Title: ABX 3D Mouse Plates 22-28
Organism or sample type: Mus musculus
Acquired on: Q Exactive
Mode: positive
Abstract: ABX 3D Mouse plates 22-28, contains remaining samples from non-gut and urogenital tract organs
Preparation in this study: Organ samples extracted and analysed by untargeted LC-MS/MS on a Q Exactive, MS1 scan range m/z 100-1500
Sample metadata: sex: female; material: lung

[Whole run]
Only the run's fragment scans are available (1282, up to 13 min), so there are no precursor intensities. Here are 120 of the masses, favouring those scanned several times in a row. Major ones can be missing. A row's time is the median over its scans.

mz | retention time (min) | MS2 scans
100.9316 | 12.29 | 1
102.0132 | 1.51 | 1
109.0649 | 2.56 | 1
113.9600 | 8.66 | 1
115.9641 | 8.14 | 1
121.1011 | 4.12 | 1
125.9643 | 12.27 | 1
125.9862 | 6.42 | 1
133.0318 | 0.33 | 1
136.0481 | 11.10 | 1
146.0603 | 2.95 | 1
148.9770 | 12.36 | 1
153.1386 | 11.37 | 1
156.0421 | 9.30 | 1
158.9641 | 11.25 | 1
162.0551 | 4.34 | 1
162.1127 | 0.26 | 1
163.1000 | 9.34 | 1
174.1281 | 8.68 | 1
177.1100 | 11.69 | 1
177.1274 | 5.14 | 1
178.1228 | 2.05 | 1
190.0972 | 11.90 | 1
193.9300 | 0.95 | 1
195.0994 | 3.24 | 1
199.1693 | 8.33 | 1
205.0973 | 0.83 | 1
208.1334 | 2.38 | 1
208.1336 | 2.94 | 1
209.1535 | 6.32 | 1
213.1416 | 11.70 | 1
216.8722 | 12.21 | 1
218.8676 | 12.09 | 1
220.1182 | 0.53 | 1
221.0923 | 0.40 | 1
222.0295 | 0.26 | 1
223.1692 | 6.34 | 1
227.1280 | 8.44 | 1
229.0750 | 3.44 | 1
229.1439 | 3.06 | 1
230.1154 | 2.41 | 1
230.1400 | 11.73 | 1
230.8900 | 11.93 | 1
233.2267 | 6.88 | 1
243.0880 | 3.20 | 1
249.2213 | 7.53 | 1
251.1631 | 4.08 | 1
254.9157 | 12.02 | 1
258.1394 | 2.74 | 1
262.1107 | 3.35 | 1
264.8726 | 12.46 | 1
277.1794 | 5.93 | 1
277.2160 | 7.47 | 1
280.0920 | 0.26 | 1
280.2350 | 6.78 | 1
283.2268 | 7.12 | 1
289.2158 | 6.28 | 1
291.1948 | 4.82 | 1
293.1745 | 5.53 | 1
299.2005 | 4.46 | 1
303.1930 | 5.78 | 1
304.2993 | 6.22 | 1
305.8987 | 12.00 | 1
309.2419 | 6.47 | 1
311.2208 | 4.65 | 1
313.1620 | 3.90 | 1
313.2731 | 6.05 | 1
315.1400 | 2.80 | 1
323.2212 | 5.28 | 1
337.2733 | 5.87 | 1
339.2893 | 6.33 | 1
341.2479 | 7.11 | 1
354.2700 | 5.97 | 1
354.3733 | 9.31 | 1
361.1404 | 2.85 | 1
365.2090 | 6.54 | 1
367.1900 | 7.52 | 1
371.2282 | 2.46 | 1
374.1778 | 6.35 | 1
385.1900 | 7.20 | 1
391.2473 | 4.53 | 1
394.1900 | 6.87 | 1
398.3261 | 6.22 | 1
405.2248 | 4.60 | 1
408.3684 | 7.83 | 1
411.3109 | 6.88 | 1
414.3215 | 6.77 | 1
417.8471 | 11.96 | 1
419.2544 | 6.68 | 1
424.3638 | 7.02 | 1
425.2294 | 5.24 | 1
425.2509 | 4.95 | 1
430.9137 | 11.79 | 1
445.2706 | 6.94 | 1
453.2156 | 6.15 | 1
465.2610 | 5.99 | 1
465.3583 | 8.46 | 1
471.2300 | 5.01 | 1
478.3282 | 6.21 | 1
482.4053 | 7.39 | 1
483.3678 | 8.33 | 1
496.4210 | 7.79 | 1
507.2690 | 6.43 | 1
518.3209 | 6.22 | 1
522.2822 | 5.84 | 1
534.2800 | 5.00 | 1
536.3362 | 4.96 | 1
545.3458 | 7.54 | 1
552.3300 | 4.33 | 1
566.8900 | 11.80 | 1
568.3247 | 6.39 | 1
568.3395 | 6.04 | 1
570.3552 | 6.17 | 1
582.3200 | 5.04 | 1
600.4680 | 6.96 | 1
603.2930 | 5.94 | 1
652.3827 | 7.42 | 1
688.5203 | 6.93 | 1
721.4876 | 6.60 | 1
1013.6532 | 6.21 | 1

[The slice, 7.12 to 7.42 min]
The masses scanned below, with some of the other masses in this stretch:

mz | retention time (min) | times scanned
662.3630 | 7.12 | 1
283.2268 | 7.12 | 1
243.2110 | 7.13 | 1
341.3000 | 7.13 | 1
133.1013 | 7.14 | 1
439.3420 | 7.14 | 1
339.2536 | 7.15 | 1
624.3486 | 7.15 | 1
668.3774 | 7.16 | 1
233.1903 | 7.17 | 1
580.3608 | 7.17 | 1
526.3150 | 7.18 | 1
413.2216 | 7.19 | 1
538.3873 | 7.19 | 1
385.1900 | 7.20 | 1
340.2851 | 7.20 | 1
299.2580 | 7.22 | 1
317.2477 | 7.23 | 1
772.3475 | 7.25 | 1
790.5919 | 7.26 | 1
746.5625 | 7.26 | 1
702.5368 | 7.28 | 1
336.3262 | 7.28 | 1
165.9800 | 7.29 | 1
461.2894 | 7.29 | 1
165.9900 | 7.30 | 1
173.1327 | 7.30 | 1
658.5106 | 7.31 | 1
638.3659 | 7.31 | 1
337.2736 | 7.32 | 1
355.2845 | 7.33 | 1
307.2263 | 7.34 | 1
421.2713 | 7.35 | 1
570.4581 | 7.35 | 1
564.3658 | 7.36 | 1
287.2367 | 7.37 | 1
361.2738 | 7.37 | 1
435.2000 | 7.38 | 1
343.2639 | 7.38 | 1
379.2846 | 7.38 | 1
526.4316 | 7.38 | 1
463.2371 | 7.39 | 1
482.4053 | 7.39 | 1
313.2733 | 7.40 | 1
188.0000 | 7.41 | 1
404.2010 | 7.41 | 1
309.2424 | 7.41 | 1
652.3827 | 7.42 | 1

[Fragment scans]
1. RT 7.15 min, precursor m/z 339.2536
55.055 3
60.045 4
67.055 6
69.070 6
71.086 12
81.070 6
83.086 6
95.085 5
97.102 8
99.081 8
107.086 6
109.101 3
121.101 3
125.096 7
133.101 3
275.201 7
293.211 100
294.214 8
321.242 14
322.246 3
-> Tentatively the lipid FA 18:3;O2 ethyl ester (C20H34O4, [M+H]+). Confidence 0.57.
Assigned peaks: m/z 321.242 C20H33O3+ (H2O lost); m/z 293.211 C18H29O3+ (C2H6O lost); m/z 275.201 C18H27O2+; m/z 125.096 C8H13O+; m/z 107.086 C8H11+; m/z 99.081 C6H11O+; m/z 97.102 C7H13+; m/z 95.085 C7H11+; m/z 83.086 C6H11+; m/z 81.070 C6H9+; m/z 71.086 C5H11+; m/z 69.070 C5H9+; m/z 67.055 C5H7+

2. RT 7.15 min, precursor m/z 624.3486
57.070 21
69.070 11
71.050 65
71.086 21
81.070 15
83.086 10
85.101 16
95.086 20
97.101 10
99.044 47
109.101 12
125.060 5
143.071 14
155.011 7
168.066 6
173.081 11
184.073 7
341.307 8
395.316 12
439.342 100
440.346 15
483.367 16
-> The ion is C29H55NO11P+. Confidence 0.98.
Assigned peaks: m/z 483.367 C28H51O6+; m/z 439.342 C26H47O5+; m/z 395.316 C24H43O4+; m/z 184.073 C5H15NO4P+; m/z 173.081 C8H13O4+; m/z 168.066 C8H10NO3+; m/z 155.011 C3H8O5P+; m/z 143.071 C7H11O3+; m/z 125.060 C7H9O2+; m/z 109.101 C8H13+; m/z 99.044 C5H7O2+; m/z 97.101 C7H13+; m/z 95.086 C7H11+; m/z 85.101 C6H13+; m/z 83.086 C6H11+; m/z 81.070 C6H9+; m/z 71.086 C5H11+; m/z 71.050 C4H7O+; m/z 69.070 C5H9+; m/z 57.070 C4H9+

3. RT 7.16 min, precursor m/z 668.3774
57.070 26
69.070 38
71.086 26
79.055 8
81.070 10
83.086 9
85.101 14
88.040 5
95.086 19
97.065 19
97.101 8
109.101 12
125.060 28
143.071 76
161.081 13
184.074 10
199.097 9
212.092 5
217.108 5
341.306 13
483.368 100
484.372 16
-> The ion is C31H59NO12P+. Confidence 0.97. Class: Glycerophospholipids.
Assigned peaks: m/z 483.368 C28H51O6+; m/z 341.306 C21H41O3+; m/z 217.108 C10H17O5+; m/z 212.092 C10H14NO4+; m/z 199.097 C10H15O4+; m/z 184.074 C5H15NO4P+; m/z 161.081 C7H13O4+; m/z 143.071 C7H11O3+; m/z 125.060 C7H9O2+; m/z 109.101 C8H13+; m/z 97.101 C7H13+; m/z 97.065 C6H9O+; m/z 95.086 C7H11+; m/z 88.040 C3H6NO2+; m/z 85.101 C6H13+; m/z 83.086 C6H11+; m/z 81.070 C6H9+; m/z 79.055 C6H7+; m/z 71.086 C5H11+; m/z 69.070 C5H9+; m/z 57.070 C4H9+

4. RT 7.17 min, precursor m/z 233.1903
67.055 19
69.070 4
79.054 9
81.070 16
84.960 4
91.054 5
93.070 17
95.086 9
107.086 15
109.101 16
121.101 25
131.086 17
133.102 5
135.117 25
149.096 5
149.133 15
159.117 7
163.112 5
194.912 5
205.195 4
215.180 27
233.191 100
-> The ion is C16H25O+. Confidence 1.00.
Assigned peaks: m/z 233.191 C16H25O+ (precursor); m/z 215.180 C16H23+ (H2O lost); m/z 205.195 C15H25+ (CO lost); m/z 163.112 C11H15O+ (C5H10 lost); m/z 159.117 C12H15+ (C4H10O lost); m/z 149.133 C11H17+ (C5H8O lost); m/z 149.096 C10H13O+ (C6H12 lost); m/z 135.117 C10H15+ (C6H10O lost); m/z 133.102 C10H13+; m/z 131.086 C10H11+; m/z 121.101 C9H13+; m/z 109.101 C8H13+; m/z 107.086 C8H11+; m/z 95.086 C7H11+; m/z 93.070 C7H9+; m/z 91.054 C7H7+; m/z 81.070 C6H9+; m/z 79.054 C6H7+; m/z 69.070 C5H9+; m/z 67.055 C5H7+

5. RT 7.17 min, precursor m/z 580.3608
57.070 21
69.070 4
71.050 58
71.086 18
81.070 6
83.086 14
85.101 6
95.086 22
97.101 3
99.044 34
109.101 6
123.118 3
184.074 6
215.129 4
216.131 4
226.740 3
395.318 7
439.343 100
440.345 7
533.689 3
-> The ion is C28H55NO9P+. Confidence 1.00. Class: Glycerophospholipids.
Assigned peaks: m/z 439.343 C26H47O5+; m/z 184.074 C5H15NO4P+; m/z 109.101 C8H13+; m/z 99.044 C5H7O2+; m/z 95.086 C7H11+; m/z 85.101 C6H13+; m/z 83.086 C6H11+; m/z 81.070 C6H9+; m/z 71.086 C5H11+; m/z 71.050 C4H7O+; m/z 69.070 C5H9+; m/z 57.070 C4H9+

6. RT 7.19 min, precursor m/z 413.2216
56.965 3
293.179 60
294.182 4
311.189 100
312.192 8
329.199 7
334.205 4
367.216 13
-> Precursor loses CH2O2 to 367.216. Ranked ion formulas (unconfirmed): C19H33N4O4S+ 0.60. The first would be C19H32N4O4S as [M+H]+. Under C19H33N4O4S+: fragments: 367.216 C18H31N4O2S+, 311.189 C15H27N4OS+. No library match.

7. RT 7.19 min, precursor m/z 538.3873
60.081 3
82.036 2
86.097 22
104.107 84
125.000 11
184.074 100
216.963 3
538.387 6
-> lysophosphatidylcholine; LPC 19:0; C27H56NO7P; [M+H]+.
Assigned peaks: m/z 538.387 C27H57NO7P+ (precursor); m/z 184.074 C5H15NO4P+; m/z 125.000 C2H6O4P+; m/z 104.107 C5H14NO+; m/z 86.097 C5H12N+

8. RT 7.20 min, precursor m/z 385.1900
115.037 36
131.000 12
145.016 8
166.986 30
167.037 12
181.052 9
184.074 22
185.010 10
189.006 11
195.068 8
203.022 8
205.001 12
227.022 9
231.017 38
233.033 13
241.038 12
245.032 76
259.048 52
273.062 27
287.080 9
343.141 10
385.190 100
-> Reads as metal adduct ion. Confidence 0.84.

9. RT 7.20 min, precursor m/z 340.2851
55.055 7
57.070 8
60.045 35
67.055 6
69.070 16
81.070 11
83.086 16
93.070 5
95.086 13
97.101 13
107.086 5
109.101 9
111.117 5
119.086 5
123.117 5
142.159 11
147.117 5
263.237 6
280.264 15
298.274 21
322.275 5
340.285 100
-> Likely formula C20H37NO3 ([M+H]+, ion C20H38NO3+). Confidence 0.80.
Assigned peaks: m/z 340.285 C20H38NO3+ (precursor); m/z 322.275 C20H36NO2+ (H2O lost); m/z 298.274 C18H36NO2+ (C2H2O lost); m/z 280.264 C18H34NO+ (C2H4O2 lost); m/z 263.237 C18H31O+ (C2H7NO2 lost); m/z 147.117 C11H15+; m/z 142.159 C9H20N+; m/z 123.117 C9H15+; m/z 119.086 C9H11+; m/z 111.117 C8H15+; m/z 109.101 C8H13+; m/z 107.086 C8H11+; m/z 97.101 C7H13+; m/z 95.086 C7H11+; m/z 93.070 C7H9+; m/z 83.086 C6H11+; m/z 81.070 C6H9+; m/z 69.070 C5H9+; m/z 67.055 C5H7+; m/z 60.045 C2H6NO+; m/z 57.070 C4H9+; m/z 55.055 C4H7+

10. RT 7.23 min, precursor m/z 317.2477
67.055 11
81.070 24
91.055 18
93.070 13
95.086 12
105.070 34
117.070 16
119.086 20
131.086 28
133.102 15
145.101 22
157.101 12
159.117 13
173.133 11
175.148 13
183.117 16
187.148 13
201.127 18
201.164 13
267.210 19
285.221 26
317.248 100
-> The ion is C21H33O2+. Confidence 1.00.
Assigned peaks: m/z 317.248 C21H33O2+ (precursor); m/z 285.221 C20H29O+ (CH4O lost); m/z 267.210 C20H27+; m/z 201.164 C15H21+; m/z 201.127 C14H17O+; m/z 187.148 C14H19+; m/z 175.148 C13H19+; m/z 173.133 C13H17+; m/z 159.117 C12H15+; m/z 157.101 C12H13+; m/z 145.101 C11H13+; m/z 133.102 C10H13+; m/z 131.086 C10H11+; m/z 119.086 C9H11+; m/z 117.070 C9H9+; m/z 105.070 C8H9+; m/z 95.086 C7H11+; m/z 93.070 C7H9+; m/z 91.055 C7H7+; m/z 81.070 C6H9+; m/z 67.055 C5H7+

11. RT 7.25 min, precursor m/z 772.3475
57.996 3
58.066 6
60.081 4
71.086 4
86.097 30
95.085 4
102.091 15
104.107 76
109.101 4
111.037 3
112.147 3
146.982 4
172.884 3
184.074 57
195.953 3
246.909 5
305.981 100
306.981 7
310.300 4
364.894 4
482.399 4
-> Low-mass fragments fit 104.107 C5H14NO+, 102.091 C5H12NO+, 86.097 C5H12N+, 58.066 C3H8N+. No formula scored well. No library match.

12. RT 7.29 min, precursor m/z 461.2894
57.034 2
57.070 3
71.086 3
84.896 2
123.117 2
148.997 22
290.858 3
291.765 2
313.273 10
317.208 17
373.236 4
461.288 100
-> Low-mass fragments fit 123.117 C9H15+, 71.086 C5H11+, 57.070 C4H9+, 57.034 C3H5O+. No formula scored well. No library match.

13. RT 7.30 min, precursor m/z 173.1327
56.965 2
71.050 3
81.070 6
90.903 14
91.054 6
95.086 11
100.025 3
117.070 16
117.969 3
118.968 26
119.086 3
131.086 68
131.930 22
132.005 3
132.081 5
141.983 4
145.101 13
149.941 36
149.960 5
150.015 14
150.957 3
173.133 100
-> The ion is C13H17+. This scan alone may not settle the call.

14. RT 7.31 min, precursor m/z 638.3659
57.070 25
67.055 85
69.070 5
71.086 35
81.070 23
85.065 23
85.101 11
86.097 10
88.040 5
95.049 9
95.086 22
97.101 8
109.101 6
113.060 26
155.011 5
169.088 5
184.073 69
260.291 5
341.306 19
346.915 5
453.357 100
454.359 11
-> Tentatively the lipid PS 24:1;O (C30H56NO11P, [M+H]+). Confidence 0.79.
Assigned peaks: m/z 453.357 C27H49O5+; m/z 341.306 C21H41O3+; m/z 184.073 C5H15NO4P+; m/z 155.011 C3H8O5P+; m/z 113.060 C6H9O2+; m/z 109.101 C8H13+; m/z 97.101 C7H13+; m/z 95.086 C7H11+; m/z 95.049 C6H7O+; m/z 88.040 C3H6NO2+; m/z 86.097 C5H12N+; m/z 85.101 C6H13+; m/z 85.065 C5H9O+; m/z 81.070 C6H9+; m/z 71.086 C5H11+; m/z 69.070 C5H9+; m/z 67.055 C5H7+; m/z 57.070 C4H9+

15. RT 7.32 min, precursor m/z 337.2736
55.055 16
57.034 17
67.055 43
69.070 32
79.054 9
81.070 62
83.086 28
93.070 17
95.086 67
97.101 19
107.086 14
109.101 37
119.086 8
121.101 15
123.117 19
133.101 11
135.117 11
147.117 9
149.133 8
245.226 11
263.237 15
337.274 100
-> The ion is C21H37O3+. Confidence 1.00.
Assigned peaks: m/z 337.274 C21H37O3+ (precursor); m/z 263.237 C18H31O+ (C3H6O2 lost); m/z 245.226 C18H29+ (C3H8O3 lost); m/z 149.133 C11H17+; m/z 147.117 C11H15+; m/z 135.117 C10H15+; m/z 133.101 C10H13+; m/z 123.117 C9H15+; m/z 121.101 C9H13+; m/z 119.086 C9H11+; m/z 109.101 C8H13+; m/z 107.086 C8H11+; m/z 97.101 C7H13+; m/z 95.086 C7H11+; m/z 93.070 C7H9+; m/z 83.086 C6H11+; m/z 81.070 C6H9+; m/z 79.054 C6H7+; m/z 69.070 C5H9+; m/z 67.055 C5H7+; m/z 57.034 C3H5O+; m/z 55.055 C4H7+

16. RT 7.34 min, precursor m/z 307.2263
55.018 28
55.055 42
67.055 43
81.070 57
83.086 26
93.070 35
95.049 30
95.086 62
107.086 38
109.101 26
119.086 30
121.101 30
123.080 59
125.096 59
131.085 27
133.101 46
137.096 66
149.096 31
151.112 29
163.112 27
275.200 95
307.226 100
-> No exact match. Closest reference: FA 18:3;O2 ([M+H-H2O]+ 293.2111), shifted by +14.0157 (+CH2). That gives C19H31O3+. Reads as one more CH2 (methylated form or homolog). The link is tentative.
Assigned peaks: m/z 307.226 C19H31O3+ (precursor); m/z 275.200 C18H27O2+ (CH4O lost); m/z 163.112 C11H15O+; m/z 151.112 C10H15O+; m/z 149.096 C10H13O+; m/z 137.096 C9H13O+; m/z 133.101 C10H13+; m/z 131.085 C10H11+; m/z 125.096 C8H13O+; m/z 123.080 C8H11O+; m/z 121.101 C9H13+; m/z 119.086 C9H11+; m/z 109.101 C8H13+; m/z 107.086 C8H11+; m/z 95.086 C7H11+; m/z 95.049 C6H7O+; m/z 93.070 C7H9+; m/z 83.086 C6H11+; m/z 81.070 C6H9+; m/z 67.055 C5H7+; m/z 55.055 C4H7+; m/z 55.018 C3H3O+

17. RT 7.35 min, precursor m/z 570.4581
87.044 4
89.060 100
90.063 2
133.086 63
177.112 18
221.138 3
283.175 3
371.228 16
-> Likely formula C29H60O9 ([M+NH4]+, ion C29H64NO9+). Confidence 0.96. Class: Organooxygen compounds.
Candidates for C29H60O9 [M+NH4]+, with the chance of each: CCCCCCCCCCCC(C)OCCOCCOCCOCCOCCOCCOCCOCCO: 26%; CCCCCCCCCCCCCOCCOCCOCCOCCOCCOCCOCCOCCO: 14%; CCCCCCCCCCC(CC)OCCOCCOCCOCCOCCOCCOCCOCCO (in silico): 4%; CCCCCCC(CCCCCC)OCCOCCOCCOCCOCCOCCOCCOCCO (in silico): 3%; something else: 53%
Assigned peaks: m/z 371.228 C16H35O9+; m/z 177.112 C8H17O4+; m/z 133.086 C6H13O3+; m/z 89.060 C4H9O2+

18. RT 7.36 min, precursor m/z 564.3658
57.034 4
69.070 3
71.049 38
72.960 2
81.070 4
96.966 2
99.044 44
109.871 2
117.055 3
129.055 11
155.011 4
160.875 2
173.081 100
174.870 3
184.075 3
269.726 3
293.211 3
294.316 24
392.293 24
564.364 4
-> Best ion formula, uncertain: C28H55NO8P+.
Assigned peaks: m/z 564.364 C28H55NO8P+ (precursor); m/z 392.293 C20H43NO4P+; m/z 294.316 C20H40N+; m/z 173.081 C8H13O4+; m/z 129.055 C6H9O3+; m/z 99.044 C5H7O2+; m/z 71.049 C4H7O+

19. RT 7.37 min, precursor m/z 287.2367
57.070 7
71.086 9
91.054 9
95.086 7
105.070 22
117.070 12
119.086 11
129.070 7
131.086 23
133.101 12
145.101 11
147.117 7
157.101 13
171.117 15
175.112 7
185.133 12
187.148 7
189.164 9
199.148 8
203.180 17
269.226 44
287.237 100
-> The ion is C20H31O+. Confidence 1.00.
Assigned peaks: m/z 287.237 C20H31O+ (precursor); m/z 269.226 C20H29+ (H2O lost); m/z 203.180 C15H23+ (C5H8O lost); m/z 199.148 C15H19+ (C5H12O lost); m/z 189.164 C14H21+ (C6H10O lost); m/z 187.148 C14H19+; m/z 185.133 C14H17+; m/z 175.112 C12H15O+; m/z 171.117 C13H15+; m/z 157.101 C12H13+; m/z 147.117 C11H15+; m/z 145.101 C11H13+; m/z 133.101 C10H13+; m/z 131.086 C10H11+; m/z 129.070 C10H9+; m/z 119.086 C9H11+; m/z 117.070 C9H9+; m/z 105.070 C8H9+; m/z 95.086 C7H11+; m/z 91.054 C7H7+; m/z 71.086 C5H11+; m/z 57.070 C4H9+

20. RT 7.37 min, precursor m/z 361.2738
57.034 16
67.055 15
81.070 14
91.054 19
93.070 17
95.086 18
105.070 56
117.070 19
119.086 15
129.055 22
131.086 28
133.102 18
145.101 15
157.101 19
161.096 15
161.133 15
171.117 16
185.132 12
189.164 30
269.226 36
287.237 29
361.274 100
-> Probably MG 20:4, C23H38O4, as [M+H-H2O]+. Confidence 0.76.
Assigned peaks: m/z 361.274 C23H37O3+ (precursor); m/z 287.237 C20H31O+ (C3H6O2 lost); m/z 269.226 C20H29+ (C3H8O3 lost); m/z 189.164 C14H21+; m/z 185.132 C14H17+; m/z 171.117 C13H15+; m/z 161.133 C12H17+; m/z 161.096 C11H13O+; m/z 157.101 C12H13+; m/z 145.101 C11H13+; m/z 133.102 C10H13+; m/z 131.086 C10H11+; m/z 129.055 C6H9O3+; m/z 119.086 C9H11+; m/z 117.070 C9H9+; m/z 105.070 C8H9+; m/z 95.086 C7H11+; m/z 93.070 C7H9+; m/z 91.054 C7H7+; m/z 81.070 C6H9+; m/z 67.055 C5H7+; m/z 57.034 C3H5O+

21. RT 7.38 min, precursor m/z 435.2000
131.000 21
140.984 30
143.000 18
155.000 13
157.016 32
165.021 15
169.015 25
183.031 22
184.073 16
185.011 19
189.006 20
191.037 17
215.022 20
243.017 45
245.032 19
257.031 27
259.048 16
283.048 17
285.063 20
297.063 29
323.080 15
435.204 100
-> No formula scored well. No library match.

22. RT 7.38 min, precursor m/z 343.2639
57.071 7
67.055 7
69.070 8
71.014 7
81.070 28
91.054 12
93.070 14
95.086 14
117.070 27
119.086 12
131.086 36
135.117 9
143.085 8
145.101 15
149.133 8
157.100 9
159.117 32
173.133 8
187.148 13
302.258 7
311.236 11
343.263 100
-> Elutes with scan 20, and the two masses fit one molecule, C23H38O4, as [M+H-H2O]+ there and [M+H-2H2O]+ here. That would make the ion C23H35O2+.
Assigned peaks: m/z 343.263 C23H35O2+ (precursor); m/z 187.148 C14H19+; m/z 173.133 C13H17+; m/z 159.117 C12H15+; m/z 149.133 C11H17+; m/z 145.101 C11H13+; m/z 143.085 C11H11+; m/z 135.117 C10H15+; m/z 131.086 C10H11+; m/z 119.086 C9H11+; m/z 117.070 C9H9+; m/z 95.086 C7H11+; m/z 93.070 C7H9+; m/z 91.054 C7H7+; m/z 81.070 C6H9+; m/z 69.070 C5H9+; m/z 67.055 C5H7+; m/z 57.071 C4H9+

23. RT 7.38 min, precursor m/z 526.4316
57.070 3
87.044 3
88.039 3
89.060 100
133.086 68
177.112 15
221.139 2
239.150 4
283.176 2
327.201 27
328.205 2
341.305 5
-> Likely formula C27H56O8 ([M+NH4]+, ion C27H60NO8+). Confidence 0.99. Class: Organooxygen compounds.
Candidates for C27H56O8 [M+NH4]+, with the chance of each: CCCCCCCCCCCCCOCCOCCOCCOCCOCCOCCOCCO: 19%; CCCCCCCCCCCC(C)OCCOCCOCCOCCOCCOCCOCCO (in silico): 10%; something else: 71%
Assigned peaks: m/z 327.201 C14H31O8+

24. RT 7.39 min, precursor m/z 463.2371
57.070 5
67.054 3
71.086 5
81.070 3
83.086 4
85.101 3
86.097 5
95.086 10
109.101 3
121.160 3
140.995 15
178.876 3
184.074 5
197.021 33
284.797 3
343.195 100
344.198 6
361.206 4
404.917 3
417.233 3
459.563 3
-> Low-mass fragments fit 95.086 C7H11+, 71.086 C5H11+. No formula scored well. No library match.

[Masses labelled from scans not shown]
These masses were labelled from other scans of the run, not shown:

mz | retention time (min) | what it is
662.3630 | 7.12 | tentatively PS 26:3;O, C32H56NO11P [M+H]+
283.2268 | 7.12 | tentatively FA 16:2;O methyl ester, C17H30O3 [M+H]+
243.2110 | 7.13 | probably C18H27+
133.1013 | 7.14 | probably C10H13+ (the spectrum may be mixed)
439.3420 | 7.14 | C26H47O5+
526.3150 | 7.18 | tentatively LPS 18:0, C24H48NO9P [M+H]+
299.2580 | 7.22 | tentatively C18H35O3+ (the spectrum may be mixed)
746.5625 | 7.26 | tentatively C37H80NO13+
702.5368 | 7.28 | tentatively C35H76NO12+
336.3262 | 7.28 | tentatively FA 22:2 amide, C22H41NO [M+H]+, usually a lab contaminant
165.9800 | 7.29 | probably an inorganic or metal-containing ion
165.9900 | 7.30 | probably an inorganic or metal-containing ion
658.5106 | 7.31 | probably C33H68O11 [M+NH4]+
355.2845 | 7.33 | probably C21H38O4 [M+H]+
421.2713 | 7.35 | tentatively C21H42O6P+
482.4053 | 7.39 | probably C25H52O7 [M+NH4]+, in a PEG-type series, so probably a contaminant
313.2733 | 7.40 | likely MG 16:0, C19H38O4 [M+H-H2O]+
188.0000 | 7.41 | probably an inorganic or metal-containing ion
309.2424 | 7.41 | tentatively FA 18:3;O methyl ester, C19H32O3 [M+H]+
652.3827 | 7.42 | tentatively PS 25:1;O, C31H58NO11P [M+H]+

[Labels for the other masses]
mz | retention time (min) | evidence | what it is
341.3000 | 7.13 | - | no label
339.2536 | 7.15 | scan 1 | tentatively FA 18:3;O2 ethyl ester, C20H34O4 [M+H]+
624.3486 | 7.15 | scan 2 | C29H55NO11P+
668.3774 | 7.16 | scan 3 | C31H59NO12P+
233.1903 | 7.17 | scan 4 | C16H25O+
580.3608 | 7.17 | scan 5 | C28H55NO9P+
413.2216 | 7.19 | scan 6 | no label
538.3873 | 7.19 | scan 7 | LPC 19:0, C27H56NO7P [M+H]+
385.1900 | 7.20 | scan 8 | probably a metal adduct ion
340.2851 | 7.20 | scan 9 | probably C20H37NO3 [M+H]+
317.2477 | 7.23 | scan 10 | C21H33O2+
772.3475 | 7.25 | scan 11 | no label
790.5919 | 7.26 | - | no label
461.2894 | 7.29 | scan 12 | no label
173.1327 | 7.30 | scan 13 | probably C13H17+
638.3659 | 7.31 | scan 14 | tentatively PS 24:1;O, C30H56NO11P [M+H]+
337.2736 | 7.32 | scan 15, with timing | probably [M+H-H2O]+ of the molecule that gives 355.2845 (C21H38O4)
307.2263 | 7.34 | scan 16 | C19H31O3+
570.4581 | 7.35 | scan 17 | probably C29H60O9 [M+NH4]+, in a PEG-type series, so probably a contaminant
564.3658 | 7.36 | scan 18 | tentatively C28H55NO8P+
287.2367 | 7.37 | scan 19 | C20H31O+
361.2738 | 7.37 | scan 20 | likely MG 20:4, C23H38O4 [M+H-H2O]+
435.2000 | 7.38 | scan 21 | no label
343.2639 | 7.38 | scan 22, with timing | probably [M+H-2H2O]+ of the molecule that gives 361.2738 (likely MG 20:4)
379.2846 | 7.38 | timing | probably [M+H]+ of the molecule that gives 361.2738 (likely MG 20:4)
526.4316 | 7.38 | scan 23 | probably C27H56O8 [M+NH4]+, in a PEG-type series, so probably a contaminant
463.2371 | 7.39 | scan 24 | no label
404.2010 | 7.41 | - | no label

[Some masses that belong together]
- At 7.33 min, 2 masses probably come from one molecule, C21H38O4: 355.2845 [M+H]+ and 337.2736 [M+H-H2O]+.
- At 7.37 min, 3 masses probably come from one molecule, likely MG 20:4 (C23H38O4): 361.2738 [M+H-H2O]+, 379.2846 [M+H]+ and 343.2639 [M+H-2H2O]+.